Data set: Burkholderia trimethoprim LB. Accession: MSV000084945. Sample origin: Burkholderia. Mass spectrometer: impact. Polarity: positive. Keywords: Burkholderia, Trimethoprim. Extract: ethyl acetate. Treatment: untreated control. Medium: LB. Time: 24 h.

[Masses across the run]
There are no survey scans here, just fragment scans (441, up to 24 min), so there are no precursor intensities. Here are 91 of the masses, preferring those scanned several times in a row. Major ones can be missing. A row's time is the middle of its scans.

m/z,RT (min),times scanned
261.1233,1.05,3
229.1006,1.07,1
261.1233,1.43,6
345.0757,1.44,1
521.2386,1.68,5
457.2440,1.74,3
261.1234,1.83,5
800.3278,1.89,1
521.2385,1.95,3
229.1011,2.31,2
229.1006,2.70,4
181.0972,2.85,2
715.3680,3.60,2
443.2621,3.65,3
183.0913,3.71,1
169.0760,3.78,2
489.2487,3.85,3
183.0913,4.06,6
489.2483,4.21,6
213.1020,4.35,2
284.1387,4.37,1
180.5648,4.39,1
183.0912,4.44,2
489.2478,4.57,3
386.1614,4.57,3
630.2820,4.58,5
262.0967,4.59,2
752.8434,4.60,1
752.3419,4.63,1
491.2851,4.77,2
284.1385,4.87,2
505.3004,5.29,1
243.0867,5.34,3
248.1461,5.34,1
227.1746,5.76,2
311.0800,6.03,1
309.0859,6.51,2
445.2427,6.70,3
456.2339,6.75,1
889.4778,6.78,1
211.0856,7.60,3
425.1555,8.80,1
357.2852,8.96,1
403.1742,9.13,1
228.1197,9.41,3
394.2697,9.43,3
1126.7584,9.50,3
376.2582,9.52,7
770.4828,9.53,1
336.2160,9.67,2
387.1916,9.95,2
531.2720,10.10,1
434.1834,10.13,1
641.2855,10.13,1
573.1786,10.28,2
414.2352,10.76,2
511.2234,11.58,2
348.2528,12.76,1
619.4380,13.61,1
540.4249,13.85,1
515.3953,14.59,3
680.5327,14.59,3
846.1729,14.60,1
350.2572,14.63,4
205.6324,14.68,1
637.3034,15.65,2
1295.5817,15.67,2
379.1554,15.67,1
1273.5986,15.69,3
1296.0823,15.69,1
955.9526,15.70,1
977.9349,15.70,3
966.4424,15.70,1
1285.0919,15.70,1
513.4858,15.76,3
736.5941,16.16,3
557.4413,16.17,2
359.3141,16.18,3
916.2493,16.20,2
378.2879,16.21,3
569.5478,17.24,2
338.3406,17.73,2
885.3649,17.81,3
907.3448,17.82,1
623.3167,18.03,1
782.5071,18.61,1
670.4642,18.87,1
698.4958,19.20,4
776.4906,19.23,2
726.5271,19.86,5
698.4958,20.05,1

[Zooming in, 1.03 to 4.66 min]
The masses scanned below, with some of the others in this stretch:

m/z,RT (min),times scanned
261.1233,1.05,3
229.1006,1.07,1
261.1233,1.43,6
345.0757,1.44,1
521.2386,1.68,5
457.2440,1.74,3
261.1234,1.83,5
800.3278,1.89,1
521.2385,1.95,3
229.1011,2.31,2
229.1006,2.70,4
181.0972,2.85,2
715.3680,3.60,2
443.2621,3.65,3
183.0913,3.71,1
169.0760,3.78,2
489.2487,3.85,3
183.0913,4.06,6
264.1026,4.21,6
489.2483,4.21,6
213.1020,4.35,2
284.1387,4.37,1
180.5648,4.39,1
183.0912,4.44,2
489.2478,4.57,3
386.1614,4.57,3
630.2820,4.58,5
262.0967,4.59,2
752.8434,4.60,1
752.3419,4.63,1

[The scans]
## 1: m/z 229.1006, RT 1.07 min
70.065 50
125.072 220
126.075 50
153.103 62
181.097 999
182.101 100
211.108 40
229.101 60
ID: Tentatively cyclo(methionylpropyl), CSCCC1NC(=O)C2CCCN2C1=O or a related isomer (C10H16N2O2S, [M+H]+).
Peak formulas, by exact mass:
- 229.101: C10H17N2O2S+ (precursor)
- 181.097: C9H13N2O2+
- 153.103: C8H13N2O+
- 125.072: C6H9N2O+
- 70.065: C4H8N+

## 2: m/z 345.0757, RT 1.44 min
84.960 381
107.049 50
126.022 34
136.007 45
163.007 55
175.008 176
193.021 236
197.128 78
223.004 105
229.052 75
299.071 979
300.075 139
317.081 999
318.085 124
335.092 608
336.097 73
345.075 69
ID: Best ion formula, uncertain: C21H13O5+.
Peak formulas, by exact mass:
- 345.075: C21H13O5+ (precursor)
- 317.081: C20H13O4+
- 299.071: C20H11O3+

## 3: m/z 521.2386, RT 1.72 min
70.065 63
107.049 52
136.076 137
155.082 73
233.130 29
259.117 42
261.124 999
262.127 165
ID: Composition C28H33N4O6+; not identified further.
Peak formulas, by exact mass:
- 261.124: C14H17N2O3+
- 259.117: C12H19O6+
- 155.082: C7H11N2O2+
- 136.076: C8H10NO+
- 107.049: C7H7O+
- 70.065: C4H8N+

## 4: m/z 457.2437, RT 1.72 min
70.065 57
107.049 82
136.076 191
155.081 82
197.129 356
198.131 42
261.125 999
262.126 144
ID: Composition C24H33N4O5+; not identified further.

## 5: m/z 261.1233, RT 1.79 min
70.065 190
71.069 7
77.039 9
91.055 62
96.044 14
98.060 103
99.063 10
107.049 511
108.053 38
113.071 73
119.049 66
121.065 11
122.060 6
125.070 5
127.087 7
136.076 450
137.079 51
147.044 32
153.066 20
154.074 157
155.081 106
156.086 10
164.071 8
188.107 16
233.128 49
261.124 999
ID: C14H16N2O3, seen as [M+H]+. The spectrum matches cyclo(tyrosyl-prolyl), O=C1C(Cc2ccc(O)cc2)N=C(O)C2CCCN12 (MSI level 2).
Peak formulas, by exact mass:
- 261.124: C14H17N2O3+ (precursor)
- 233.128: C13H17N2O2+
- 188.107: C12H14NO+
- 155.081: C7H11N2O2+ (*C1N=C(O)C2CCCN2C1=O)
- 154.074: C7H10N2O2+•
- 153.066: C7H9N2O2+ (*C1N=C(O)C2CCCN2C1=O)
- 147.044: C9H7O2+
- 136.076: C8H10NO+ tyrosine immonium
- 127.087: C6H11N2O+
- 125.070: C6H9N2O+
- 119.049: C8H7O+
- 113.071: C5H9N2O+
- 107.049: C7H7O+ hydroxybenzyl
- 98.060: C5H8NO+
- 91.055: C7H7+ benzyl/tropylium
- 70.065: C4H8N+ pyrrolinium (proline/pyrrolidine immonium)

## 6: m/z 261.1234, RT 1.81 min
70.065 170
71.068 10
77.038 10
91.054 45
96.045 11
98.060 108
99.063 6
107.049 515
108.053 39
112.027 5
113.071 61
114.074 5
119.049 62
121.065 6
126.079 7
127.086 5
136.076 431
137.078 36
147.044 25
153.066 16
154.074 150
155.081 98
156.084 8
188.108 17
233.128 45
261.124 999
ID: C14H16N2O3, seen as [M+H]+. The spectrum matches cyclo(tyrosyl-prolyl), O=C1C(Cc2ccc(O)cc2)N=C(O)C2CCCN12 (MSI level 2).
Peak formulas, by exact mass:
- 261.124: C14H17N2O3+ (precursor)
- 233.128: C13H17N2O2+
- 155.081: C7H11N2O2+ (*C1N=C(O)C2CCCN2C1=O)
- 154.074: C7H10N2O2+•
- 153.066: C7H9N2O2+ (*C1N=C(O)C2CCCN2C1=O)
- 147.044: C9H7O2+
- 136.076: C8H10NO+ tyrosine immonium
- 127.086: C6H11N2O+
- 119.049: C8H7O+
- 113.071: C5H9N2O+
- 107.049: C7H7O+ hydroxybenzyl
- 98.060: C5H8NO+
- 91.054: C7H7+ benzyl/tropylium
- 70.065: C4H8N+ pyrrolinium (proline/pyrrolidine immonium)

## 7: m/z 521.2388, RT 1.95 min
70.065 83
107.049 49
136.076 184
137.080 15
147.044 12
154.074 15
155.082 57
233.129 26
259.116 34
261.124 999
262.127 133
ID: Composition C28H33N4O6+; not identified further.
Peak formulas, by exact mass:
- 261.124: C14H17N2O3+
- 155.082: C7H11N2O2+
- 136.076: C8H10NO+
- 107.049: C7H7O+
- 70.065: C4H8N+

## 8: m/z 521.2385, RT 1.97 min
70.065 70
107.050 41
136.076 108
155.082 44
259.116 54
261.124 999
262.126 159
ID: Composition C28H33N4O6+; not identified further.
Peak formulas, by exact mass:
- 261.124: C14H17N2O3+
- 155.082: C7H11N2O2+
- 136.076: C8H10NO+
- 70.065: C4H8N+

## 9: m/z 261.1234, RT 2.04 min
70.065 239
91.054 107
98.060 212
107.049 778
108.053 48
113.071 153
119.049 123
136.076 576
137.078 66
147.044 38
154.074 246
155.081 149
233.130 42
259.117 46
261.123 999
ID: Neutral formula C14H16N2O3 ([M+H]+); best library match cyclo(tyrosyl-prolyl), SMILES O=C1C(Cc2ccc(O)cc2)N=C(O)C2CCCN12. Stereochemistry is not determined.
Peak formulas, by exact mass:
- 155.081: C7H11N2O2+ (*C1N=C(O)C2CCCN2C1=O)
- 154.074: C7H10N2O2+•
- 147.044: C9H7O2+
- 136.076: C8H10NO+ tyrosine immonium
- 119.049: C8H7O+
- 113.071: C5H9N2O+
- 107.049: C7H7O+ hydroxybenzyl
- 98.060: C5H8NO+
- 91.054: C7H7+ benzyl/tropylium
- 70.065: C4H8N+ pyrrolinium (proline/pyrrolidine immonium)

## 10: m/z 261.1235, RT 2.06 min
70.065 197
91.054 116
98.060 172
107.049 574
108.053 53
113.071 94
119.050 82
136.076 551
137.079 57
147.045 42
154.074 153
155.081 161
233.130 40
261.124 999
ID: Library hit: cyclo(tyrosyl-prolyl); C14H16N2O3; [M+H]+; O=C1C(Cc2ccc(O)cc2)N=C(O)C2CCCN12. No standard was run, so an isomer is possible.
Peak formulas, by exact mass:
- 261.124: C14H17N2O3+ (precursor)
- 155.081: C7H11N2O2+ (*C1N=C(O)C2CCCN2C1=O)
- 154.074: C7H10N2O2+•
- 136.076: C8H10NO+ tyrosine immonium
- 119.050: C8H7O+
- 113.071: C5H9N2O+
- 107.049: C7H7O+ hydroxybenzyl
- 98.060: C5H8NO+
- 91.054: C7H7+ benzyl/tropylium
- 70.065: C4H8N+ pyrrolinium (proline/pyrrolidine immonium)

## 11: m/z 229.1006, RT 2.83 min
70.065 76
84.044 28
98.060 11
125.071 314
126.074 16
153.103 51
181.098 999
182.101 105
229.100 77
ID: Tentatively cyclo(methionylpropyl), CSCCC1NC(=O)C2CCCN2C1=O or a related isomer (C10H16N2O2S, [M+H]+).
Peak formulas, by exact mass:
- 229.100: C10H17N2O2S+ (precursor)
- 181.098: C9H13N2O2+
- 153.103: C8H13N2O+
- 125.071: C6H9N2O+
- 70.065: C4H8N+

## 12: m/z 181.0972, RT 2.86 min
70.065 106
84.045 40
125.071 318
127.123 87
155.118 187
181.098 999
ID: Composition C9H13N2O2+; not identified further. May be an in-source fragment.
Peak formulas, by exact mass:
- 181.098: C9H13N2O2+ (precursor)
- 125.071: C6H9N2O+
- 84.045: C4H6NO+
- 70.065: C4H8N+

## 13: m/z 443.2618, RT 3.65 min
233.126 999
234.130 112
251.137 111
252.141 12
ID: Composition C22H36N4NaO4+; not identified further.
Peak formulas, by exact mass:
- 251.137: C11H20N2NaO3+
- 233.126: C11H18N2NaO2+

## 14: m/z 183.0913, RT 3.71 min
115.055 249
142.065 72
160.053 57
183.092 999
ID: Likely formula C12H10N2 ([M+H]+, ion C12H11N2+).
Ranked candidates for C12H10N2 [M+H]+:
- Harman, Cc1nccc2c1[nH]c1ccccc12, p=0.18
- Marinoquinoline A, Cc1nc2ccccc2c2cc[nH]c12, p=0.05
- something else, p=0.77
Peak formulas, by exact mass:
- 183.092: C12H11N2+ (precursor)
- 142.065: C10H8N+
- 115.055: C9H7+

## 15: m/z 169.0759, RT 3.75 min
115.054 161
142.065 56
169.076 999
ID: Tentatively Norharman, c1ccc2c(c1)[nH]c1cnccc12 (C11H8N2, [M+H]+). Class: Indoles and derivatives.
Ranked candidates for C11H8N2 [M+H]+:
- Norharman, c1ccc2c(c1)[nH]c1cnccc12, p=0.54
- 5-Carboline, c1ccc2c(c1)[nH]c1ccncc12, p=0.04
- something else, p=0.42
Peak formulas, by exact mass:
- 169.076: C11H9N2+ (precursor)
- 142.065: C10H8N+
- 115.054: C9H7+

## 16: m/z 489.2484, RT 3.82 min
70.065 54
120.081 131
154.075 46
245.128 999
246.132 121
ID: Composition C28H33N4O4+; not identified further.
Peak formulas, by exact mass:
- 245.128: C14H17N2O2+
- 120.081: C8H10N+
- 70.065: C4H8N+

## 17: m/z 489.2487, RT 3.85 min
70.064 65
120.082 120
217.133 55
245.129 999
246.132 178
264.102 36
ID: Composition C28H33N4O4+; not identified further.
Peak formulas, by exact mass:
- 245.129: C14H17N2O2+
- 217.133: C13H17N2O+
- 120.082: C8H10N+
- 70.064: C4H8N+

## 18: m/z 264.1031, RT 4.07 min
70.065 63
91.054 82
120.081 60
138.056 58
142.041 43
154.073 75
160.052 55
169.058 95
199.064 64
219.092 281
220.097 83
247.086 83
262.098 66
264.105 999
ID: Low-mass fragments fit 91.054 C7H7+, 70.065 C4H8N+. Possible markers: 91.054 (benzyl or tropylium), 70.065 (proline immonium).

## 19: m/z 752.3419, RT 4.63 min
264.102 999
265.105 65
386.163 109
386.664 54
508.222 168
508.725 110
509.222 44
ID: Best ion formula, uncertain: C35H51N7NaO8S+. Another ion of the same compound would help confirm this.

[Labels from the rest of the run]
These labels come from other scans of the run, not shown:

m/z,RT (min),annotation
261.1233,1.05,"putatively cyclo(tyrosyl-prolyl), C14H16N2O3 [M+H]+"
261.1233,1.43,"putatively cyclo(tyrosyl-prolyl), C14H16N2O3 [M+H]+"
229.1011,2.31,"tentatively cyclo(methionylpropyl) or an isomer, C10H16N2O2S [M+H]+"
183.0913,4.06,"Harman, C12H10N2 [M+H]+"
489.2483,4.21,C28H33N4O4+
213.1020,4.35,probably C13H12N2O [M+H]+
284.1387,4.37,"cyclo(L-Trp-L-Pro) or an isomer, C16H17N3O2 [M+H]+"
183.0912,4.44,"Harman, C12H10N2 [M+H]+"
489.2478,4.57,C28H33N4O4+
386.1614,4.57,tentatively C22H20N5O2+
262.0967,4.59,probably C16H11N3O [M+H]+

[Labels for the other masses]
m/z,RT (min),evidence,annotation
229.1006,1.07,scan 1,"tentatively cyclo(methionylpropyl) or an isomer, C10H16N2O2S [M+H]+"
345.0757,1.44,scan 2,tentatively C21H13O5+
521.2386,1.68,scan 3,C28H33N4O6+
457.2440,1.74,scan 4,probably C24H33N4O5+
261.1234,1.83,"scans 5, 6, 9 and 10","putatively cyclo(tyrosyl-prolyl), C14H16N2O3 [M+H]+"
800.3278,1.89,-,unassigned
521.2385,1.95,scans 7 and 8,C28H33N4O6+
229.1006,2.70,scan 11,"tentatively cyclo(methionylpropyl) or an isomer, C10H16N2O2S [M+H]+"
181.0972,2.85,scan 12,C9H13N2O2+
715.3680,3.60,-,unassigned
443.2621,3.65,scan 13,C22H36N4NaO4+
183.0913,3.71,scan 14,probably C12H10N2 [M+H]+
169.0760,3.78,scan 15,"tentatively Norharman, C11H8N2 [M+H]+"
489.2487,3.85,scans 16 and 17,C28H33N4O4+
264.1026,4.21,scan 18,unassigned
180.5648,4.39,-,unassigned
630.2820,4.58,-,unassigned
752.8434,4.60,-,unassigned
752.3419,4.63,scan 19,tentatively C35H51N7NaO8S+